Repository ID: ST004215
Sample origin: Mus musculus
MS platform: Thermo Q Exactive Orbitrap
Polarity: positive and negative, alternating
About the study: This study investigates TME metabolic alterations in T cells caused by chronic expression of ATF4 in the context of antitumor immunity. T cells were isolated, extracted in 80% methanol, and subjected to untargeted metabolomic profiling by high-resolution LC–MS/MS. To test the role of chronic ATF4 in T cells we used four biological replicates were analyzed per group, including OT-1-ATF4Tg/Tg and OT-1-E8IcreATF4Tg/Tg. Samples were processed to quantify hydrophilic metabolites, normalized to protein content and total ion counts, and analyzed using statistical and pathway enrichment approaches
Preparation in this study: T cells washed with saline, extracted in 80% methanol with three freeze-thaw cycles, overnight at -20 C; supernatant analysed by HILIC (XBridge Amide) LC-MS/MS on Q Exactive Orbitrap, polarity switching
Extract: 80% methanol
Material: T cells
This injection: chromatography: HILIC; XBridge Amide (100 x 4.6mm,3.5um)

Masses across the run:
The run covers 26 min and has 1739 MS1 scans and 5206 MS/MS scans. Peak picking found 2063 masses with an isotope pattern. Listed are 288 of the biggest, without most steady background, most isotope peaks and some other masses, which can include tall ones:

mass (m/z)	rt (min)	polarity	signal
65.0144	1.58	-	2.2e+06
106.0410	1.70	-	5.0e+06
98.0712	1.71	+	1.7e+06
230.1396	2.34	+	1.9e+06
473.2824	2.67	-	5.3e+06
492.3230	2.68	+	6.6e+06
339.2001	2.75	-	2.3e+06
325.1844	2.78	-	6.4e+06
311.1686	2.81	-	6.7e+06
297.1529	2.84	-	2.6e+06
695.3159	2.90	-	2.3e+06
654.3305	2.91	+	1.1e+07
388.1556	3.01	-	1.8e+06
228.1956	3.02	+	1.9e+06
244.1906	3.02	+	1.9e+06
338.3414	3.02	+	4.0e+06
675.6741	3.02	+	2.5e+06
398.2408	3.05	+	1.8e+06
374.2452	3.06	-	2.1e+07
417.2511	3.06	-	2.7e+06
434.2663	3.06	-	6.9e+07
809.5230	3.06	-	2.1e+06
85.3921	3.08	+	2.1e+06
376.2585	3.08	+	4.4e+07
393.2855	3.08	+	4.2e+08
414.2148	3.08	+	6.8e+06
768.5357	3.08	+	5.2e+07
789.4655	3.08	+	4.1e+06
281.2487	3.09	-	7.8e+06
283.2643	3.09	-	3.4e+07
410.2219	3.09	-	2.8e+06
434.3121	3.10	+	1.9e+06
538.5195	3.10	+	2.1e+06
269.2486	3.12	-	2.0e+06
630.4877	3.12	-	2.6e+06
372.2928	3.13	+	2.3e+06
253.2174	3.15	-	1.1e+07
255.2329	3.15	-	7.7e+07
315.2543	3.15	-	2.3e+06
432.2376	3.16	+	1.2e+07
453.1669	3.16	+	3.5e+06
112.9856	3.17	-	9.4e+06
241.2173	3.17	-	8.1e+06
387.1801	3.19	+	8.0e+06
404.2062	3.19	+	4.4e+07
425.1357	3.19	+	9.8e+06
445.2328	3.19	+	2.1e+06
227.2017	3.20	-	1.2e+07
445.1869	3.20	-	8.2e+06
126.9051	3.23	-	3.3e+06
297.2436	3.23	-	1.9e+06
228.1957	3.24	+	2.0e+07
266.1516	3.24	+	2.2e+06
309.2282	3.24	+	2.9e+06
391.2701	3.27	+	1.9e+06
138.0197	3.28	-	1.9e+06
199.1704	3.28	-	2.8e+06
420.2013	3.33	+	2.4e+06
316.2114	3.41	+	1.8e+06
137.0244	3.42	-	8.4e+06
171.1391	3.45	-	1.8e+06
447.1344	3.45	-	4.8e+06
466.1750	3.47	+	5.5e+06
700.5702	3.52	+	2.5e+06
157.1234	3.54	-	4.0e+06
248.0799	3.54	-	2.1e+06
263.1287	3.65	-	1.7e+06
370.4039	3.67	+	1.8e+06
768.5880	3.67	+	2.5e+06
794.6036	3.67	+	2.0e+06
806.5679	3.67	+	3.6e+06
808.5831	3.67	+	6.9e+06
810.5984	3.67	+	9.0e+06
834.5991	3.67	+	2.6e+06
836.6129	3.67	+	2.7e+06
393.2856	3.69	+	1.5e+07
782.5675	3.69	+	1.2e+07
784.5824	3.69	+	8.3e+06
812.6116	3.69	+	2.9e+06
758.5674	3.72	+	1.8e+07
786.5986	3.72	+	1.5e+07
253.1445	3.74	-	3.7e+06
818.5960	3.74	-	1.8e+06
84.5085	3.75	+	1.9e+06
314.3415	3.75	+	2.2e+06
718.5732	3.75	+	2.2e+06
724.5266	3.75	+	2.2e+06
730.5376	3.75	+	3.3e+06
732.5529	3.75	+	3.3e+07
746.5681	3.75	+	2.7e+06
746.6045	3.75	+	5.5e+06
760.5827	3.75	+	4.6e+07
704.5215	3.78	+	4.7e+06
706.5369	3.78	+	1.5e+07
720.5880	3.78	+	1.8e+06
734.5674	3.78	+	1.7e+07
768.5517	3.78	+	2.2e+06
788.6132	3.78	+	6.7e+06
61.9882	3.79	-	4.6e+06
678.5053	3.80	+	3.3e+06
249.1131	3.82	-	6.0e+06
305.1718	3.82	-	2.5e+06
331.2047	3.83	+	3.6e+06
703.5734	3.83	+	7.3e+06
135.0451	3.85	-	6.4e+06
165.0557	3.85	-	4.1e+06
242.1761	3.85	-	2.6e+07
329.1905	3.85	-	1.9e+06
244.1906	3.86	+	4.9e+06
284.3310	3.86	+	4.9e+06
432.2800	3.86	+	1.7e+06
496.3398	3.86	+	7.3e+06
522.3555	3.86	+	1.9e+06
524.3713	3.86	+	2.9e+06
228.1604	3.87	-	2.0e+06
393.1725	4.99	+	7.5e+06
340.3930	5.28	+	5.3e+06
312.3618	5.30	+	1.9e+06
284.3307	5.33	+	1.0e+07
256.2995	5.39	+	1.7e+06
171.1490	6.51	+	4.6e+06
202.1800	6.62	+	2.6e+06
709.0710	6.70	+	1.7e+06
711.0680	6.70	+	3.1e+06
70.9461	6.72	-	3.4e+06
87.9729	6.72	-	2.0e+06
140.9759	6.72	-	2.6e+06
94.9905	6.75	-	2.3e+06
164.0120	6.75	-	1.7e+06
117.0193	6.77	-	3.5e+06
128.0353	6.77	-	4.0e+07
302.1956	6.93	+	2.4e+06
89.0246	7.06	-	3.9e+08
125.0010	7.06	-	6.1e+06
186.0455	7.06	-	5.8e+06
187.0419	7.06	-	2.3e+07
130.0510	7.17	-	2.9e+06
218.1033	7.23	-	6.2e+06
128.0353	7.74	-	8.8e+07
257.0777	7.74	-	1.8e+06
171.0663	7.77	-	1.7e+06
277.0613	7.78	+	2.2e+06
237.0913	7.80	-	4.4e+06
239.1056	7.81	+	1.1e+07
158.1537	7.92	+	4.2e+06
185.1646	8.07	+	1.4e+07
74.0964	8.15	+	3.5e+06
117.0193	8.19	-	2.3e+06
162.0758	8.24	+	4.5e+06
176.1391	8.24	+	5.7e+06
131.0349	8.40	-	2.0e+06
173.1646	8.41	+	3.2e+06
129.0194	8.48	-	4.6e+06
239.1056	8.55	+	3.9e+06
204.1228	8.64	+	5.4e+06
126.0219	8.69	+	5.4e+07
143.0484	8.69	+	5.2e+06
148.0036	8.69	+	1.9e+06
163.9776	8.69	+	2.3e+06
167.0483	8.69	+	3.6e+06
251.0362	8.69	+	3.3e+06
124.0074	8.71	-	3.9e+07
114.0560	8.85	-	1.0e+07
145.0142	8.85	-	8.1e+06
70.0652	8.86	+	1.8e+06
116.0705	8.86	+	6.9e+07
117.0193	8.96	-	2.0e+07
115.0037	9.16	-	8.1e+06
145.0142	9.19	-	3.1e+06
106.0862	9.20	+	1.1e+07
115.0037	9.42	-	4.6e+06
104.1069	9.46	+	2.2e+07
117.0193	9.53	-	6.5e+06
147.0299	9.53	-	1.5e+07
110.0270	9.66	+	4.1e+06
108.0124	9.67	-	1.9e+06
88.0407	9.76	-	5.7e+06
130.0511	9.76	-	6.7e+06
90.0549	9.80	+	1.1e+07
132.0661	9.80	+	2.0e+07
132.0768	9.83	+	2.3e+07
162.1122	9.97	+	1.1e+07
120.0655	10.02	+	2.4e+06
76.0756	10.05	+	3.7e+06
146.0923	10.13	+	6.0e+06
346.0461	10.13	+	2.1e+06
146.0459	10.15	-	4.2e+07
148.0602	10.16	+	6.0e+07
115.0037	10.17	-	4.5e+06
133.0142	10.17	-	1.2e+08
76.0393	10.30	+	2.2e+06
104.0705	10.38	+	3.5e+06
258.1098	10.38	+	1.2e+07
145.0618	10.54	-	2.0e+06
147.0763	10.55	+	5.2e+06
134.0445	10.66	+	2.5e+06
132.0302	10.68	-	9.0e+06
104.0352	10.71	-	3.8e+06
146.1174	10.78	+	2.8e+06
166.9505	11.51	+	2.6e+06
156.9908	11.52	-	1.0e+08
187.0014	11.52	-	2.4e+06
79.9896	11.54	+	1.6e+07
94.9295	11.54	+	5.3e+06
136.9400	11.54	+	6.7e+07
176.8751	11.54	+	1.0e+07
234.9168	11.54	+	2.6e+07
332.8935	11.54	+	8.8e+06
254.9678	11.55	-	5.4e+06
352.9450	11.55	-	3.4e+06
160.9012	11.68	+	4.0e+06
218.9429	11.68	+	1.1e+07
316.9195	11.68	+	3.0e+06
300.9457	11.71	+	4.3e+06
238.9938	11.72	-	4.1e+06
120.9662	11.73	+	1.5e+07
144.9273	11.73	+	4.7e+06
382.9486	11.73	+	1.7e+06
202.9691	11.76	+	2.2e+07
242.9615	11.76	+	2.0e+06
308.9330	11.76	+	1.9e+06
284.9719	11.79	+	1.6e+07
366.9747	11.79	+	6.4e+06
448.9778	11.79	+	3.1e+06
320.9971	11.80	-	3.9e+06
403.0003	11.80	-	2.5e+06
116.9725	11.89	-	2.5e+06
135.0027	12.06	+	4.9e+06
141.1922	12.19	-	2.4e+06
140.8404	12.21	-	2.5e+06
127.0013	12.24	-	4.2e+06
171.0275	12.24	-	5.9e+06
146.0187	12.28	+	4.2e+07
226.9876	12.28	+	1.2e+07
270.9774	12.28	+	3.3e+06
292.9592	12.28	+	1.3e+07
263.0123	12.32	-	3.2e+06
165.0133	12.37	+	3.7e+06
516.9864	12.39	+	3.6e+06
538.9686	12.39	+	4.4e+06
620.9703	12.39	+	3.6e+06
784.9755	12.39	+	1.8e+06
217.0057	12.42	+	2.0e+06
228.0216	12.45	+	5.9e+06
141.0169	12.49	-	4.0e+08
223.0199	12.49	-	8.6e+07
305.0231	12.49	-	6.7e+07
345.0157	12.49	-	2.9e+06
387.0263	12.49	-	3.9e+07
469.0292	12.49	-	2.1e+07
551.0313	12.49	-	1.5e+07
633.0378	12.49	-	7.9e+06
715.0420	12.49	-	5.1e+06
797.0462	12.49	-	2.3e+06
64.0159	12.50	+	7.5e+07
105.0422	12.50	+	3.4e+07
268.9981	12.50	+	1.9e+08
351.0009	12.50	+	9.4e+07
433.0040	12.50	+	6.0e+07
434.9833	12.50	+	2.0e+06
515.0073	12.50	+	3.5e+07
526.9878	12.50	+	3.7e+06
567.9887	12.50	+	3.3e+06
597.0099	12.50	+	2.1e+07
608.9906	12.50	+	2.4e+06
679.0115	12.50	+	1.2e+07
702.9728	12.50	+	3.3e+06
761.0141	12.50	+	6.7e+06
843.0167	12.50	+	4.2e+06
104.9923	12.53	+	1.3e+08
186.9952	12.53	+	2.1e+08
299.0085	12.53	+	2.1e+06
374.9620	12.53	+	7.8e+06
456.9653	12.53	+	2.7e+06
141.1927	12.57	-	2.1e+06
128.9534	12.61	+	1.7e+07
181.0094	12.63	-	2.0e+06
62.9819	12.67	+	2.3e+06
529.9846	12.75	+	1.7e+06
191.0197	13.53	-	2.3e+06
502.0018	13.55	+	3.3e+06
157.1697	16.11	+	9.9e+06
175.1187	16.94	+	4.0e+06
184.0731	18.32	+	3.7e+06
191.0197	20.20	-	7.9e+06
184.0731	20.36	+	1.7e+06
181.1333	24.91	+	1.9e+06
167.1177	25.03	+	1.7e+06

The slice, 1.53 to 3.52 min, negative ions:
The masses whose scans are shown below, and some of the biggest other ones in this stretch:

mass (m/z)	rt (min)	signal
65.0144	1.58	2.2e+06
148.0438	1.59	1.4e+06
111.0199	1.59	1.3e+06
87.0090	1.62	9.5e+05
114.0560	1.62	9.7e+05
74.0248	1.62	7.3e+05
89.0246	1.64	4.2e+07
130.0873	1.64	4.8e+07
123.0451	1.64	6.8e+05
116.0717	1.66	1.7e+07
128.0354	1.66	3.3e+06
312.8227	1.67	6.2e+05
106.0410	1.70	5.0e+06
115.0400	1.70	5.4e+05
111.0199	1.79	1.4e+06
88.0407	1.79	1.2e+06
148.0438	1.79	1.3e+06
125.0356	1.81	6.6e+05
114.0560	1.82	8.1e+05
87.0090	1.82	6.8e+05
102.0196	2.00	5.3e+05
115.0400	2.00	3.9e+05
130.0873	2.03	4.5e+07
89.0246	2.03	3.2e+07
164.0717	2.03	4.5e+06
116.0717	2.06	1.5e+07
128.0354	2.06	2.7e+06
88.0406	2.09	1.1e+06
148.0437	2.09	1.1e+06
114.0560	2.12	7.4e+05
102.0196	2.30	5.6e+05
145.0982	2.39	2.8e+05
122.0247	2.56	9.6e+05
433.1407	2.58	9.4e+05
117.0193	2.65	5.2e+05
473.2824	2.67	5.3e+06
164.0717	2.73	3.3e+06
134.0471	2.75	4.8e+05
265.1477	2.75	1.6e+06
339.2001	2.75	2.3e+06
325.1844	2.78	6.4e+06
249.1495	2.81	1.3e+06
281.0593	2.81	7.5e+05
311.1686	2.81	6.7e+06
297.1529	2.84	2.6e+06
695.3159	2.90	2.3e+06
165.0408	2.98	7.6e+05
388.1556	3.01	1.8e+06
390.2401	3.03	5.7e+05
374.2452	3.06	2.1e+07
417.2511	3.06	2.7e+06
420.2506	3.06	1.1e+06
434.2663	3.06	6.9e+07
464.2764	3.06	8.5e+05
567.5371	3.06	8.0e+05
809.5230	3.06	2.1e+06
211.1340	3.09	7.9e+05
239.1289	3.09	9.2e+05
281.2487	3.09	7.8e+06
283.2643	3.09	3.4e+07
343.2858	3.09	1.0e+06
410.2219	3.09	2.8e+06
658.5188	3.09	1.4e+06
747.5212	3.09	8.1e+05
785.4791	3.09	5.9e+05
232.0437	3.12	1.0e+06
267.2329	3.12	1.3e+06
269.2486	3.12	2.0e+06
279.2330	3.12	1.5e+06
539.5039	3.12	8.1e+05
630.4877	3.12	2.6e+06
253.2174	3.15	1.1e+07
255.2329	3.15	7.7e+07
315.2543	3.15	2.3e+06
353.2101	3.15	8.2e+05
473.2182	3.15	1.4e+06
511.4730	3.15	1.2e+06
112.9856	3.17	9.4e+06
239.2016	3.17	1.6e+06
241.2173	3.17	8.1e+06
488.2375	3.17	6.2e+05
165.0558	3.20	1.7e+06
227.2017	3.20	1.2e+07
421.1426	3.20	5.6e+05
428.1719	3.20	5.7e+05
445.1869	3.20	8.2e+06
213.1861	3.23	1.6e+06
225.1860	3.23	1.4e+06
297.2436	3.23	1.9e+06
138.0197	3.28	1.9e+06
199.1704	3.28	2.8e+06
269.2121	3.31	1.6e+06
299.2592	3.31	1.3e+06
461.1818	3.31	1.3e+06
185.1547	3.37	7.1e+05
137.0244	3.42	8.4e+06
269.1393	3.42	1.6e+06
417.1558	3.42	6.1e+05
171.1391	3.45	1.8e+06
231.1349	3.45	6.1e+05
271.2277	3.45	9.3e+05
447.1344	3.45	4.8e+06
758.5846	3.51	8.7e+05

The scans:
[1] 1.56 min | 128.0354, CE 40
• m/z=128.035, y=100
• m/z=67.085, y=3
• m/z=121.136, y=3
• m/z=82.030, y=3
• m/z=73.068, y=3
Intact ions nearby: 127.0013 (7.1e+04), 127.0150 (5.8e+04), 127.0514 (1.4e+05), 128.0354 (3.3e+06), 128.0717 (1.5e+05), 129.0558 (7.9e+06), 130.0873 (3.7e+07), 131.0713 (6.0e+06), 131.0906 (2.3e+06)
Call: Tentative composition C5H6NO3-.

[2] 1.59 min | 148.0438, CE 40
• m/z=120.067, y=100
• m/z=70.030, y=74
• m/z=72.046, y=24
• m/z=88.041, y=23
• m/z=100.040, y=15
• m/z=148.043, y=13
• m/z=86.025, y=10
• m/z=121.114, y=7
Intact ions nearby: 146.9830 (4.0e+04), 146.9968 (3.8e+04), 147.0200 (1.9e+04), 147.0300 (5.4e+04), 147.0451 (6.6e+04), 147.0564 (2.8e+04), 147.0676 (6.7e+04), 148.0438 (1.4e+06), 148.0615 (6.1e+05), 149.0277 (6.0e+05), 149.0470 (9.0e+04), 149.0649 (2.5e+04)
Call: Ion formula C5H10NO2S-; adduct and structure open. Likely class: Carboxylic acids and derivatives.
Peaks:
  70.030: C3H4NO- loss of C2H6OS
  72.046: C3H6NO- loss of C2H4OS
  86.025: C3H4NO2- loss of C2H6S
  88.041: C3H6NO2- loss of C2H4S
  100.040: C4H6NO2- loss of CH4S
  148.043: C5H10NO2S- (precursor)

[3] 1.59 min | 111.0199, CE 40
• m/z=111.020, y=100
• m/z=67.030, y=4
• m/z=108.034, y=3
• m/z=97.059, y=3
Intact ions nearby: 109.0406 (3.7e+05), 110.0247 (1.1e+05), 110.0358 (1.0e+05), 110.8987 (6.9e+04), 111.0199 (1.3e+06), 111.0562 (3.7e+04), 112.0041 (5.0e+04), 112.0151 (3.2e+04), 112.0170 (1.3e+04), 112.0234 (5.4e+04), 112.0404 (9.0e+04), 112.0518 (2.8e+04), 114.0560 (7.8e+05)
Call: Ion formula C4H3N2O2-; adduct and structure open.

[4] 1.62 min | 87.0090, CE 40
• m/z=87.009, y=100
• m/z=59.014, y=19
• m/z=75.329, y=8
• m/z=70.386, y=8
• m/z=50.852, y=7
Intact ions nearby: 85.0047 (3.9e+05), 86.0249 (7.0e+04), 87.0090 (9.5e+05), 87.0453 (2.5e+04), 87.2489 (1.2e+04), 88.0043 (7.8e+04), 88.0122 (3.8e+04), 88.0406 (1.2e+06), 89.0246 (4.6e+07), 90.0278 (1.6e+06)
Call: Ion formula C3H3O3-; adduct and structure open. This scan alone may not settle the call.

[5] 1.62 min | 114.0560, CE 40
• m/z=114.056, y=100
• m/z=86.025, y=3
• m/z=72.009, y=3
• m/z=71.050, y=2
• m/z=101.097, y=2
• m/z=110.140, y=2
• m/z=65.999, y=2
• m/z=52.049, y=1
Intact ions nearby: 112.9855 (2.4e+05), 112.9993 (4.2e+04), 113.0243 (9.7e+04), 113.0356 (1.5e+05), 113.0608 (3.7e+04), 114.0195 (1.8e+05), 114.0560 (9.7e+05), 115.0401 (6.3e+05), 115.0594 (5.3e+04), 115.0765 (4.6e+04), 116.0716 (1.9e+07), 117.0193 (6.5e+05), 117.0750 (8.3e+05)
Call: Ion C5H8NO2-, likely [M-H]- of C5H9NO2; structure open.
Peaks:
  65.999: C3NO-
  71.050: C4H7O- loss of HNCO
  72.009: C2H2NO2- loss of C3H6
  86.025: C3H4NO2- loss of C2H4
  114.056: C5H8NO2- (precursor)

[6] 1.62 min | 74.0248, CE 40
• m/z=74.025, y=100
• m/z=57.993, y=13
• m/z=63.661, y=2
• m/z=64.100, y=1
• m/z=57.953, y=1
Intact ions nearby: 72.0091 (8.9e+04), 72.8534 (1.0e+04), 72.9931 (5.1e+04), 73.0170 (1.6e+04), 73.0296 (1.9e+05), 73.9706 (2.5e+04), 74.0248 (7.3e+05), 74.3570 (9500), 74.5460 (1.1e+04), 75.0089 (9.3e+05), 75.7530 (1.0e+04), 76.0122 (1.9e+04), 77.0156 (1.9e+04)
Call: Ion C2H4NO2-, likely [M-H]- of C2H5NO2; structure open. Likely class: Carboxylic acids and derivatives. This scan alone may not settle the call.
Chance of each structure for C2H5NO2 [M-H]-:
  0.39 Acetohydroxamic acid, CC(=O)NO
  0.07 Glycine, NCC(=O)O
  0.04 1-(hydroxyamino)ethenol, C=C(O)NO
  0.50 not listed
Peaks:
  57.993: CNO2- loss of CH4
  74.025: C2H4NO2- (precursor)

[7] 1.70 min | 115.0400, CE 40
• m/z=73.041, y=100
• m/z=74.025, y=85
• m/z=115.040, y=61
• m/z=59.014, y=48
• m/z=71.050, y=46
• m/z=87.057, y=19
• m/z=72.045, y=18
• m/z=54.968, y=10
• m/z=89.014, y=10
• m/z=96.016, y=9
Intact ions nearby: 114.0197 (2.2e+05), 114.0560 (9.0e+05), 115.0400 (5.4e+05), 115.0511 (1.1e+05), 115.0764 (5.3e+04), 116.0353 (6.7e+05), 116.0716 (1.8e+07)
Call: Ion formula C5H7O3-; adduct and structure open.

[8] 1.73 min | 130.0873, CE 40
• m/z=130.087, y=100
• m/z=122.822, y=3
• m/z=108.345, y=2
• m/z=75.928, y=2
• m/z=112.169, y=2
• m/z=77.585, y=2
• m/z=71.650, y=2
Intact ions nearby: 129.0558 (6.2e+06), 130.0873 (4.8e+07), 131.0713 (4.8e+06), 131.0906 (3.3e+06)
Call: Ion formula C6H12NO2-; adduct and structure open. This scan alone may not settle the call.

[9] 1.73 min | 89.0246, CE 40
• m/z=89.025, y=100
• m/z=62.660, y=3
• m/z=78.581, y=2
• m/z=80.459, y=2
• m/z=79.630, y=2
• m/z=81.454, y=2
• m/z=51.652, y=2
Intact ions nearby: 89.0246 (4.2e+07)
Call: Tentative composition C3H5O3-. This scan alone may not settle the call.

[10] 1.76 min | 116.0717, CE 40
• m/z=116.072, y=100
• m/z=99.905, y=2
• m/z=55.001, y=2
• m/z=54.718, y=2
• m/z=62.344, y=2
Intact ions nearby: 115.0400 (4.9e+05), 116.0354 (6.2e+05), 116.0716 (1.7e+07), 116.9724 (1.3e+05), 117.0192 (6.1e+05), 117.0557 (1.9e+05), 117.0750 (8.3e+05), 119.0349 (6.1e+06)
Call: Ion formula C5H10NO2-; adduct and structure open. This scan alone may not settle the call.

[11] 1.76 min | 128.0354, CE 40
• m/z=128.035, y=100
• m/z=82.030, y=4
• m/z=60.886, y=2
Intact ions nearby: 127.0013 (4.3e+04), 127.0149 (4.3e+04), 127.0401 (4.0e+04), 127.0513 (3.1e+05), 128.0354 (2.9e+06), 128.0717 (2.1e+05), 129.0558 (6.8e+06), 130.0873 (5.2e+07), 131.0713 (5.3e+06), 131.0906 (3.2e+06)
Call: Tentative composition C5H6NO3-. This scan alone may not settle the call.
Peaks:
  82.030: C4H4NO- loss of CH2O2
  128.035: C5H6NO3- (precursor)

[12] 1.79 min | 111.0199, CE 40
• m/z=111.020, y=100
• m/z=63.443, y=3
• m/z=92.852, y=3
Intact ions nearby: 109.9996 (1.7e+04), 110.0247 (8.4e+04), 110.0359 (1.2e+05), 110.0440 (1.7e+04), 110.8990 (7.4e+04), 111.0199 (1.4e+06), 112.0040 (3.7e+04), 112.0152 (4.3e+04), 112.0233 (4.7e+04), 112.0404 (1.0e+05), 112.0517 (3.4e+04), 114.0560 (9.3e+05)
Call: Ion formula C4H3N2O2-; adduct and structure open. This scan alone may not settle the call.

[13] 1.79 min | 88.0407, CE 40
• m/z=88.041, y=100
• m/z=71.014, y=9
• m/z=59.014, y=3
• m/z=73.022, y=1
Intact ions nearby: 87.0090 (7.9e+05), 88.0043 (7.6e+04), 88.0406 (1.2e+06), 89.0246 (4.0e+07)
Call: Ion C3H6NO2-, likely [M-H]- of C3H7NO2; structure open.
Chance of each structure for C3H7NO2 [M-H]-:
  0.06 Alanine, CC(N)C(=O)O
  0.04 beta-Alanine, NCCC(=O)O
  0.03 3-amino-2-hydroxypropanal, NCC(O)C=O (in silico)
  0.87 not listed
Peaks:
  59.014: C2H3O2- loss of CH3N
  71.014: C3H3O2- loss of NH3
  88.041: C3H6NO2- (precursor)

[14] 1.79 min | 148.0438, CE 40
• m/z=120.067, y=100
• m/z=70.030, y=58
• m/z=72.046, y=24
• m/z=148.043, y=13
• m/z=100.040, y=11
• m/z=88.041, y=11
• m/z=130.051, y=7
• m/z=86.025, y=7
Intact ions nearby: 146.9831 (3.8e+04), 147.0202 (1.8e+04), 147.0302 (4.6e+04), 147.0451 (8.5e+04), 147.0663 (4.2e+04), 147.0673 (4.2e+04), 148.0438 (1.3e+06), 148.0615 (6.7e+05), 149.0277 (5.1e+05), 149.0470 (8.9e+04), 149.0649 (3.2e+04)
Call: Ion formula C5H10NO2S-; adduct and structure open. Likely class: Carboxylic acids and derivatives.
Peaks:
  70.030: C3H4NO- loss of C2H6OS
  72.046: C3H6NO- loss of C2H4OS
  86.025: C3H4NO2- loss of C2H6S
  88.041: C3H6NO2- loss of C2H4S
  100.040: C4H6NO2- loss of CH4S
  148.043: C5H10NO2S- (precursor)

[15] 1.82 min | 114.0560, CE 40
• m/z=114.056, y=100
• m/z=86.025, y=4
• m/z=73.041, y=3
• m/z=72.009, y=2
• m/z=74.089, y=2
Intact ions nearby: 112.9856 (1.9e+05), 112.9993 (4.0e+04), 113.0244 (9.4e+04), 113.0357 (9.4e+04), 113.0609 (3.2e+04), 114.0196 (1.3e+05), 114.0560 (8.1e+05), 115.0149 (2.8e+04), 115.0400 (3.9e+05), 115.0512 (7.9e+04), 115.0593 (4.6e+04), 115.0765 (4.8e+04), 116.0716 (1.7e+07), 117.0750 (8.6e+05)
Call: Ion C5H8NO2-, likely [M-H]- of C5H9NO2; structure open.
Peaks:
  72.009: C2H2NO2- loss of C3H6
  86.025: C3H4NO2- loss of C2H4
  114.056: C5H8NO2- (precursor)

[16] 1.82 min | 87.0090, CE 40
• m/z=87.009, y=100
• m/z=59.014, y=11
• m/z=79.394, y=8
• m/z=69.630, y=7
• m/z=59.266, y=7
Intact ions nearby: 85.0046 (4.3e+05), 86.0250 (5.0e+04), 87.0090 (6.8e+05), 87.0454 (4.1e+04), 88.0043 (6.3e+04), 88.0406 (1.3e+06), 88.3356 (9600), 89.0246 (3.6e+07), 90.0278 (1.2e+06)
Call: Ion formula C3H3O3-; adduct and structure open. This scan alone may not settle the call.

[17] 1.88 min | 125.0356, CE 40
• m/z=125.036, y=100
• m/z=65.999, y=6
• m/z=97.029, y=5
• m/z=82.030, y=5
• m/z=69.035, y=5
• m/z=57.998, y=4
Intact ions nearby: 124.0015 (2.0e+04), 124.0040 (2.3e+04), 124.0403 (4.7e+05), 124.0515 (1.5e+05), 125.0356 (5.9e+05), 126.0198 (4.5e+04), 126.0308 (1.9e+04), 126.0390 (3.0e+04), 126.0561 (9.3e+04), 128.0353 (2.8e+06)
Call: Ion C5H5N2O2-, likely [M-H]- of C5H6N2O2; structure open.
Chance of each structure for C5H6N2O2 [M-H]-:
  0.34 6-methyl-1H-pyrimidine-2,4-dione, Cc1cc(=O)[nH]c(=O)[nH]1
  0.04 Thymine, Cc1cnc(O)nc1O
  0.03 4,5-dimethyl-1-oxidoimidazol-1-ium-2-one, CC1=NC(=O)[N+]([O-])=C1C
  0.59 not listed
Peaks:
  65.999: C3NO- loss of C2H5NO
  69.035: C4H5O- loss of CN2O
  82.030: C4H4NO- loss of HNCO
  125.036: C5H5N2O2- (precursor)

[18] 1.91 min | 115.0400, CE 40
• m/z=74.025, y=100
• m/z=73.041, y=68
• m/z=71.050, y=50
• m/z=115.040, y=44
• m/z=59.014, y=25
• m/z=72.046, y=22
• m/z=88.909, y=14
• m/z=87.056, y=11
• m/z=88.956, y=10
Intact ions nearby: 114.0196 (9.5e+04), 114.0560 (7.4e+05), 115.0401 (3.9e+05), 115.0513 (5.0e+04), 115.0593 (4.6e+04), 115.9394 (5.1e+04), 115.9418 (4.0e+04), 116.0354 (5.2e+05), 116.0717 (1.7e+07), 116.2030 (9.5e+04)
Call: Ion formula C5H7O3-; adduct and structure open. Much of the strong signal is not assigned to this ion.

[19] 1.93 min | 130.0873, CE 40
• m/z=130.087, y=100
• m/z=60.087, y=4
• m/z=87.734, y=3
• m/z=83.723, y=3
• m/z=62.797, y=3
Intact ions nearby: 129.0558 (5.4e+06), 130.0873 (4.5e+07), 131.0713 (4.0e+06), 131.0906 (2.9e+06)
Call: Ion formula C6H12NO2-; adduct and structure open. This scan alone may not settle the call.

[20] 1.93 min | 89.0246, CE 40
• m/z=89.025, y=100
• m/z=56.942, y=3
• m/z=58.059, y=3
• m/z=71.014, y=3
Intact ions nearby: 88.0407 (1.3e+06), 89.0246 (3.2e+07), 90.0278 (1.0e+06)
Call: Ion formula C3H5O3-; adduct and structure open. This scan alone may not settle the call.

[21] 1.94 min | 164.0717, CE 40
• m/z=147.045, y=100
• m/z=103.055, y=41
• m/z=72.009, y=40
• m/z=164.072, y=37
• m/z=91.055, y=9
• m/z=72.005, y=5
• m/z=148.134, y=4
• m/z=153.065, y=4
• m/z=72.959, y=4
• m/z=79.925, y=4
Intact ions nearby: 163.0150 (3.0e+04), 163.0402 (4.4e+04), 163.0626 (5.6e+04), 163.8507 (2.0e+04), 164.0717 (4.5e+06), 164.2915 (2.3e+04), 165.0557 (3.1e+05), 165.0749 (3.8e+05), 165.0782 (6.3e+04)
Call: [M-H]- of C9H11NO2; a weak lead is Phenylalanine, NC(Cc1ccccc1)C(=O)O or something close to it. Likely class: Carboxylic acids and derivatives.
Chance of each structure for C9H11NO2 [M-H]-:
  0.44 Phenylalanine, NC(Cc1ccccc1)C(=O)O
  0.05 2-amino-2-cyclohepta-2,4,6-trien-1-ylacetic acid, NC(C(=O)O)C1C=CC=CC=C1
  0.51 not listed
Peaks:
  72.009: C2H2NO2- loss of C7H8
  91.055: C7H7- loss of C2H3NO2
  103.055: C8H7- loss of CH3NO2
  147.045: C9H7O2- loss of NH3
  164.072: C9H10NO2- (precursor)

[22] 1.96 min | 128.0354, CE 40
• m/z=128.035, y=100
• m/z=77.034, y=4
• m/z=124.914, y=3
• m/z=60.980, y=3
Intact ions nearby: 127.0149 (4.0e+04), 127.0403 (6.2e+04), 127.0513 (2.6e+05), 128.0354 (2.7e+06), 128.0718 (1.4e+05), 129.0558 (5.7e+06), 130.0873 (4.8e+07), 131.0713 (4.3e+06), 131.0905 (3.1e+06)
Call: Tentative composition C5H6NO3-. This scan alone may not settle the call.

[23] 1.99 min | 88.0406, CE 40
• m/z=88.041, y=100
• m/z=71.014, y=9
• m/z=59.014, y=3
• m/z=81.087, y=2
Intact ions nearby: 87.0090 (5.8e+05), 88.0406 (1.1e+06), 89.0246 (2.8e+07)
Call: Ion C3H6NO2-, likely [M-H]- of C3H7NO2; structure open.
Chance of each structure for C3H7NO2 [M-H]-:
  0.30 Alanine, CC(N)C(=O)O
  0.70 not listed
Peaks:
  59.014: C2H3O2- loss of CH3N
  71.014: C3H3O2- loss of NH3
  88.041: C3H6NO2- (precursor)

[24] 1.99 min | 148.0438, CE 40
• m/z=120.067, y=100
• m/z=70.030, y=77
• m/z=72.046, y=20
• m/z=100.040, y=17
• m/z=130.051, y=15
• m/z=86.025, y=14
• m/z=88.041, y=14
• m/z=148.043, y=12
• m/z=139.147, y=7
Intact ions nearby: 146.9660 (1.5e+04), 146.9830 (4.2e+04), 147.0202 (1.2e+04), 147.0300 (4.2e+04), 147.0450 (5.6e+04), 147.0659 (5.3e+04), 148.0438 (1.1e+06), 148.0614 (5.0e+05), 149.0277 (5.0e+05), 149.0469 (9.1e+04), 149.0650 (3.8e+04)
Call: Ion formula C5H10NO2S-; adduct and structure open. Likely class: Carboxylic acids and derivatives.
Peaks:
  70.030: C3H4NO- loss of C2H6OS
  72.046: C3H6NO- loss of C2H4OS
  86.025: C3H4NO2- loss of C2H6S
  88.041: C3H6NO2- loss of C2H4S
  100.040: C4H6NO2- loss of CH4S
  148.043: C5H10NO2S- (precursor)

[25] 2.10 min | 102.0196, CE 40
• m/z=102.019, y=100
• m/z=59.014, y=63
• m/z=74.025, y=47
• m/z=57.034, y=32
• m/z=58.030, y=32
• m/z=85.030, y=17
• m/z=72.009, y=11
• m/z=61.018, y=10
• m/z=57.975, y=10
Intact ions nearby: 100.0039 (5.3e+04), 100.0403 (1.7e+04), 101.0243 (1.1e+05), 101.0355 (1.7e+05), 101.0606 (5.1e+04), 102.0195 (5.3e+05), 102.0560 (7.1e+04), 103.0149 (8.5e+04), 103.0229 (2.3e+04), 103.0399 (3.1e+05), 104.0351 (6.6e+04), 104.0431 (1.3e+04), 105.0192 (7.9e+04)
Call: Tentatively N-formylglycine, O=CNCC(=O)O (C3H5NO3, [M-H]-). Likely class: Carboxylic acids and derivatives.
Chance of each structure for C3H5NO3 [M-H]-:
  0.69 N-formylglycine, O=CNCC(=O)O
  0.31 not listed
Peaks:
  58.030: C2H4NO- loss of CO2
  59.014: C2H3O2- loss of HNCO
  72.009: C2H2NO2- loss of CH2O
  74.025: C2H4NO2- loss of CO
  102.019: C3H4NO3- (precursor)

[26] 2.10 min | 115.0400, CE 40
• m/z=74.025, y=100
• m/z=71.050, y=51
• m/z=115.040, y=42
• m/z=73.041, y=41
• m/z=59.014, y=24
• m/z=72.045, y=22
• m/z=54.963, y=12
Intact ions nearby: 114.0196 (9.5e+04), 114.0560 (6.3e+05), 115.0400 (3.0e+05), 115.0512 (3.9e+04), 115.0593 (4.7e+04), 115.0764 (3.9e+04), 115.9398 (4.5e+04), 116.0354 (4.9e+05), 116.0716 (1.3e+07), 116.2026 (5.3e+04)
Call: Ion formula C5H7O3-; adduct and structure open. Much of the strong signal is not assigned to this ion.

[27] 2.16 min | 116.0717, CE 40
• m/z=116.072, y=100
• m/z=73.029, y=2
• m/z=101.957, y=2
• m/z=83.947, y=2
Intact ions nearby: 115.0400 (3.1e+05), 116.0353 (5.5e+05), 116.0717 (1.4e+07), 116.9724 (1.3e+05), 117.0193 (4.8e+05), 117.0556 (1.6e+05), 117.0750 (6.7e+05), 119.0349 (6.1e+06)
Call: Ion formula C5H10NO2-; adduct and structure open.

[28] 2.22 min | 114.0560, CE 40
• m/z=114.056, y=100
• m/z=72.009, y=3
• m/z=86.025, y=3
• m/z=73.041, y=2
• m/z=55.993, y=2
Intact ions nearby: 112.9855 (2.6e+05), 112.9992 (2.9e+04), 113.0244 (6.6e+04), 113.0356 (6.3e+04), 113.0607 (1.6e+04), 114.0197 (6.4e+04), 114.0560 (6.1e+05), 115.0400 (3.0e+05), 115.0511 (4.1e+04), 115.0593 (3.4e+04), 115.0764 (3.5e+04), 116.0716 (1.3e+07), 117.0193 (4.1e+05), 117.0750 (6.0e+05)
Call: Ion C5H8NO2-, likely [M-H]- of C5H9NO2; structure open.
Peaks:
  72.009: C2H2NO2- loss of C3H6
  86.025: C3H4NO2- loss of C2H4
  114.056: C5H8NO2- (precursor)

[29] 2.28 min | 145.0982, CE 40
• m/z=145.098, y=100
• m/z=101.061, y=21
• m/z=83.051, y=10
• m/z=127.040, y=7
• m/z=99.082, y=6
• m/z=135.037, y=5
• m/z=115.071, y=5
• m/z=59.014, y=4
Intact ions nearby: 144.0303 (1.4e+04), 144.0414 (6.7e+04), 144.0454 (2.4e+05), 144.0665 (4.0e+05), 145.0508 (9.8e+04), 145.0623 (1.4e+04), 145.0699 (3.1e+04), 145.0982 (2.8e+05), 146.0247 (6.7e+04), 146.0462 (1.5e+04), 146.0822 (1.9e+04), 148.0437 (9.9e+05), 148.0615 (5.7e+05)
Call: Ion C6H13N2O2-, likely [M-H]- of C6H14N2O2; structure open.
Peaks:
  59.014: C2H3O2- loss of C4H10N2
  83.051: C5H7O- loss of CH6N2O
  101.061: C5H9O2- loss of CH4N2
  145.098: C6H13N2O2- (precursor)

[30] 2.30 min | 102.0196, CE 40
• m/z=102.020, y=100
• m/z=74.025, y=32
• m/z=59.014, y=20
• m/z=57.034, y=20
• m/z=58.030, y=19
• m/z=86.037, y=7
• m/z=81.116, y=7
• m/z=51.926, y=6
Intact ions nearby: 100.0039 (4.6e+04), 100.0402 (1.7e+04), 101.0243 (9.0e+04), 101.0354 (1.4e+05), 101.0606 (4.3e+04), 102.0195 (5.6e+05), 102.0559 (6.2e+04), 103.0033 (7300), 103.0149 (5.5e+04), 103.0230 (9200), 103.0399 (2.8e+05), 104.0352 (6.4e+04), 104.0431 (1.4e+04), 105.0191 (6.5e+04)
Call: Tentatively N-formylglycine, O=CNCC(=O)O (C3H5NO3, [M-H]-). Likely class: Carboxylic acids and derivatives.
Chance of each structure for C3H5NO3 [M-H]-:
  0.67 N-formylglycine, O=CNCC(=O)O
  0.33 not listed
Peaks:
  58.030: C2H4NO- loss of CO2
  59.014: C2H3O2- loss of HNCO
  74.025: C2H4NO2- loss of CO
  102.020: C3H4NO3- (precursor)

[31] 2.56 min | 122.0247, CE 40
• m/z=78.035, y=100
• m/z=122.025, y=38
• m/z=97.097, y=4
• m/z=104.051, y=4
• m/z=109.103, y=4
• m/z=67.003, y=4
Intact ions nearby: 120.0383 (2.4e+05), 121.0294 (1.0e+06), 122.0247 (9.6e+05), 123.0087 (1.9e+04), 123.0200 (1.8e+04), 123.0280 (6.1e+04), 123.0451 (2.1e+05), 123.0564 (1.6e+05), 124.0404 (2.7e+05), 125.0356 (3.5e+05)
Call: Ion C6H4NO2-, likely [M-H]- of C6H5NO2; structure open.
Chance of each structure for C6H5NO2 [M-H]-:
  0.41 nicotinic acid, O=C(O)c1cccnc1
  0.07 Isonicotinic acid, O=C(O)c1ccncc1
  0.52 not listed
Peaks:
  78.035: C5H4N- loss of CO2
  122.025: C6H4NO2- (precursor)

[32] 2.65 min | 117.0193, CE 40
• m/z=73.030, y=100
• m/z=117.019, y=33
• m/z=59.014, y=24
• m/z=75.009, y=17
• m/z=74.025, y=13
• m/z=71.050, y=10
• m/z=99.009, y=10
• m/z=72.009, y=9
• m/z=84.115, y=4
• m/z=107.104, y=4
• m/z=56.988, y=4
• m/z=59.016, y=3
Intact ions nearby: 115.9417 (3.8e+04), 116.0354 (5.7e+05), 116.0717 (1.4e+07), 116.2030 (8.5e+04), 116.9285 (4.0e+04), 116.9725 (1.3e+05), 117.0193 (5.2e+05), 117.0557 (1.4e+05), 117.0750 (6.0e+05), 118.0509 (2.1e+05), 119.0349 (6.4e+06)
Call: Ion formula C4H5O4-; adduct and structure open.
Peaks:
  59.014: C2H3O2- loss of C2H2O2
  73.030: C3H5O2- loss of CO2
  75.009: C2H3O3- loss of C2H2O
  99.009: C4H3O3- loss of H2O
  117.019: C4H5O4- (precursor)

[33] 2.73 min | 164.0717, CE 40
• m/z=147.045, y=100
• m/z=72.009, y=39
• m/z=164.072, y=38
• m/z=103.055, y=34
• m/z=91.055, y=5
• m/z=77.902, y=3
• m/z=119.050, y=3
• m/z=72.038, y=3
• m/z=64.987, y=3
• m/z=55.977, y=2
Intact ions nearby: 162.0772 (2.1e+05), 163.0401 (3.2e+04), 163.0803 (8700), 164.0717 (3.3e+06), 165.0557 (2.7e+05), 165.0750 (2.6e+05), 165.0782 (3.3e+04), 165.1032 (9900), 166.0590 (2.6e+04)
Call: Phenylalanine, NC(Cc1ccccc1)C(=O)O or a close isomer (C9H11NO2, [M-H]-). Likely class: Carboxylic acids and derivatives.
Chance of each structure for C9H11NO2 [M-H]-:
  0.48 Phenylalanine, NC(Cc1ccccc1)C(=O)O
  0.52 not listed
Peaks:
  72.009: C2H2NO2- loss of C7H8
  91.055: C7H7- loss of C2H3NO2
  103.055: C8H7- loss of CH3NO2
  147.045: C9H7O2- loss of NH3
  164.072: C9H10NO2- (precursor)

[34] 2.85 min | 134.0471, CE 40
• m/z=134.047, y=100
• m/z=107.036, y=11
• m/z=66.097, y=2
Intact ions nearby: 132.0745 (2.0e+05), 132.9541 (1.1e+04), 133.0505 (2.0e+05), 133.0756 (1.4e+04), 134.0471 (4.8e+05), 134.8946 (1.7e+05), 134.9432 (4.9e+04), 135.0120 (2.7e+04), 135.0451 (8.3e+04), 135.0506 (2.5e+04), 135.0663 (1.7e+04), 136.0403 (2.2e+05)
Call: Ion formula C5H4N5-; adduct and structure open. This scan alone may not settle the call.
Peaks:
  107.036: C4H3N4- loss of HCN
  134.047: C5H4N5- (precursor)

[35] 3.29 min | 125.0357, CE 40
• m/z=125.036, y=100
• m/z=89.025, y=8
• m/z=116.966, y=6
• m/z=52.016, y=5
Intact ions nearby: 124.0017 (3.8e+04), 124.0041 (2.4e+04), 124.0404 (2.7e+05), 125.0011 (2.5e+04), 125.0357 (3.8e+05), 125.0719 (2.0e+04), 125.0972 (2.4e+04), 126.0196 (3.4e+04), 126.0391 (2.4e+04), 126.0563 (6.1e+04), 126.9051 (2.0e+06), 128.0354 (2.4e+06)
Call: Tentative composition C5H5N2O2-. This scan alone may not settle the call.

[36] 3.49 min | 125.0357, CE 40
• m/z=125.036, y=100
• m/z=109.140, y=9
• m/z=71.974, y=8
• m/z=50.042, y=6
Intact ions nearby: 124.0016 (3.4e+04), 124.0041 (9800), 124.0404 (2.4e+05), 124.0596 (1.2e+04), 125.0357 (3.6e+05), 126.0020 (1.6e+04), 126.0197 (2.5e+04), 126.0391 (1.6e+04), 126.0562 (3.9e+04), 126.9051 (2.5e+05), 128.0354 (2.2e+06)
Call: Tentative composition C5H5N2O2-. This scan alone may not settle the call.

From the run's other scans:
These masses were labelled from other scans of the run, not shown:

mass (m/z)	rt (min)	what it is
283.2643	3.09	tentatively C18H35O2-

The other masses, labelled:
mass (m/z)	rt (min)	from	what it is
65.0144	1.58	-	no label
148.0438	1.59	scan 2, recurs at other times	C5H10NO2S- (perhaps background, or a peak's tail)
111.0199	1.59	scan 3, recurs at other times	probably C4H3N2O2- (perhaps background, or a peak's tail)
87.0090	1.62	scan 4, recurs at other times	probably C3H3O3- (perhaps background, or a peak's tail)
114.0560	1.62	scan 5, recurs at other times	probably C5H9NO2 [M-H]- (perhaps background, or a peak's tail)
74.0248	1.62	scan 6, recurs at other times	probably C2H5NO2 [M-H]- (perhaps background, or a peak's tail)
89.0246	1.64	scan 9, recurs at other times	tentatively C3H5O3- (perhaps background, or a peak's tail)
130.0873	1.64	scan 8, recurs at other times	probably C6H12NO2- (perhaps background, or a peak's tail)
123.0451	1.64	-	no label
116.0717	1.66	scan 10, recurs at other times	probably C5H10NO2- (perhaps background, or a peak's tail)
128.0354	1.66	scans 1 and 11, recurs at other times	tentatively C5H6NO3- (perhaps background, or a peak's tail)
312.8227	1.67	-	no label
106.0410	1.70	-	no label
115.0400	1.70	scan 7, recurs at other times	probably C5H7O3- (perhaps background, or a peak's tail)
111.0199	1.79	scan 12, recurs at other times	probably C4H3N2O2- (perhaps background, or a peak's tail)
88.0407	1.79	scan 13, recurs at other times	probably C3H7NO2 [M-H]- (perhaps background, or a peak's tail)
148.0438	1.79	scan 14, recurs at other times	C5H10NO2S- (perhaps background, or a peak's tail)
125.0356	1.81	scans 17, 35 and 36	probably C5H6N2O2 [M-H]-
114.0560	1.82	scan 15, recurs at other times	probably C5H9NO2 [M-H]- (perhaps background, or a peak's tail)
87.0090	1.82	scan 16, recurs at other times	probably C3H3O3- (perhaps background, or a peak's tail)
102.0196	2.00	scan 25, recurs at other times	tentatively N-formylglycine, C3H5NO3 [M-H]- (perhaps background, or a peak's tail)
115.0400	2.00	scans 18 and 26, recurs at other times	probably C5H7O3- (the spectrum may be mixed) (perhaps background, or a peak's tail)
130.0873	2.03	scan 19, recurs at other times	probably C6H12NO2- (perhaps background, or a peak's tail)
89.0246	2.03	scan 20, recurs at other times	probably C3H5O3- (perhaps background, or a peak's tail)
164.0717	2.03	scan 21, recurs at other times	tentatively Phenylalanine or an isomer, C9H11NO2 [M-H]- (perhaps background, or a peak's tail)
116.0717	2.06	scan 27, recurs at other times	probably C5H10NO2- (perhaps background, or a peak's tail)
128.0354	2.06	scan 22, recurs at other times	tentatively C5H6NO3- (perhaps background, or a peak's tail)
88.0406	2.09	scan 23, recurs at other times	probably C3H7NO2 [M-H]- (perhaps background, or a peak's tail)
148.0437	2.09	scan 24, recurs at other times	C5H10NO2S- (perhaps background, or a peak's tail)
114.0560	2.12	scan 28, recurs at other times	probably C5H9NO2 [M-H]- (perhaps background, or a peak's tail)
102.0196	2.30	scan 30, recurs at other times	tentatively N-formylglycine, C3H5NO3 [M-H]- (perhaps background, or a peak's tail)
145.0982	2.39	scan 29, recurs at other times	probably C6H14N2O2 [M-H]- (perhaps background, or a peak's tail)
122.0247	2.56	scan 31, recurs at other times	probably C6H5NO2 [M-H]- (perhaps background, or a peak's tail)
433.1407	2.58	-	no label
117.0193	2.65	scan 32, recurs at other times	C4H5O4- (perhaps background, or a peak's tail)
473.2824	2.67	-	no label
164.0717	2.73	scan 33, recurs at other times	Phenylalanine or an isomer, C9H11NO2 [M-H]- (perhaps background, or a peak's tail)
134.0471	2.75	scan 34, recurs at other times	probably C5H4N5- (perhaps background, or a peak's tail)
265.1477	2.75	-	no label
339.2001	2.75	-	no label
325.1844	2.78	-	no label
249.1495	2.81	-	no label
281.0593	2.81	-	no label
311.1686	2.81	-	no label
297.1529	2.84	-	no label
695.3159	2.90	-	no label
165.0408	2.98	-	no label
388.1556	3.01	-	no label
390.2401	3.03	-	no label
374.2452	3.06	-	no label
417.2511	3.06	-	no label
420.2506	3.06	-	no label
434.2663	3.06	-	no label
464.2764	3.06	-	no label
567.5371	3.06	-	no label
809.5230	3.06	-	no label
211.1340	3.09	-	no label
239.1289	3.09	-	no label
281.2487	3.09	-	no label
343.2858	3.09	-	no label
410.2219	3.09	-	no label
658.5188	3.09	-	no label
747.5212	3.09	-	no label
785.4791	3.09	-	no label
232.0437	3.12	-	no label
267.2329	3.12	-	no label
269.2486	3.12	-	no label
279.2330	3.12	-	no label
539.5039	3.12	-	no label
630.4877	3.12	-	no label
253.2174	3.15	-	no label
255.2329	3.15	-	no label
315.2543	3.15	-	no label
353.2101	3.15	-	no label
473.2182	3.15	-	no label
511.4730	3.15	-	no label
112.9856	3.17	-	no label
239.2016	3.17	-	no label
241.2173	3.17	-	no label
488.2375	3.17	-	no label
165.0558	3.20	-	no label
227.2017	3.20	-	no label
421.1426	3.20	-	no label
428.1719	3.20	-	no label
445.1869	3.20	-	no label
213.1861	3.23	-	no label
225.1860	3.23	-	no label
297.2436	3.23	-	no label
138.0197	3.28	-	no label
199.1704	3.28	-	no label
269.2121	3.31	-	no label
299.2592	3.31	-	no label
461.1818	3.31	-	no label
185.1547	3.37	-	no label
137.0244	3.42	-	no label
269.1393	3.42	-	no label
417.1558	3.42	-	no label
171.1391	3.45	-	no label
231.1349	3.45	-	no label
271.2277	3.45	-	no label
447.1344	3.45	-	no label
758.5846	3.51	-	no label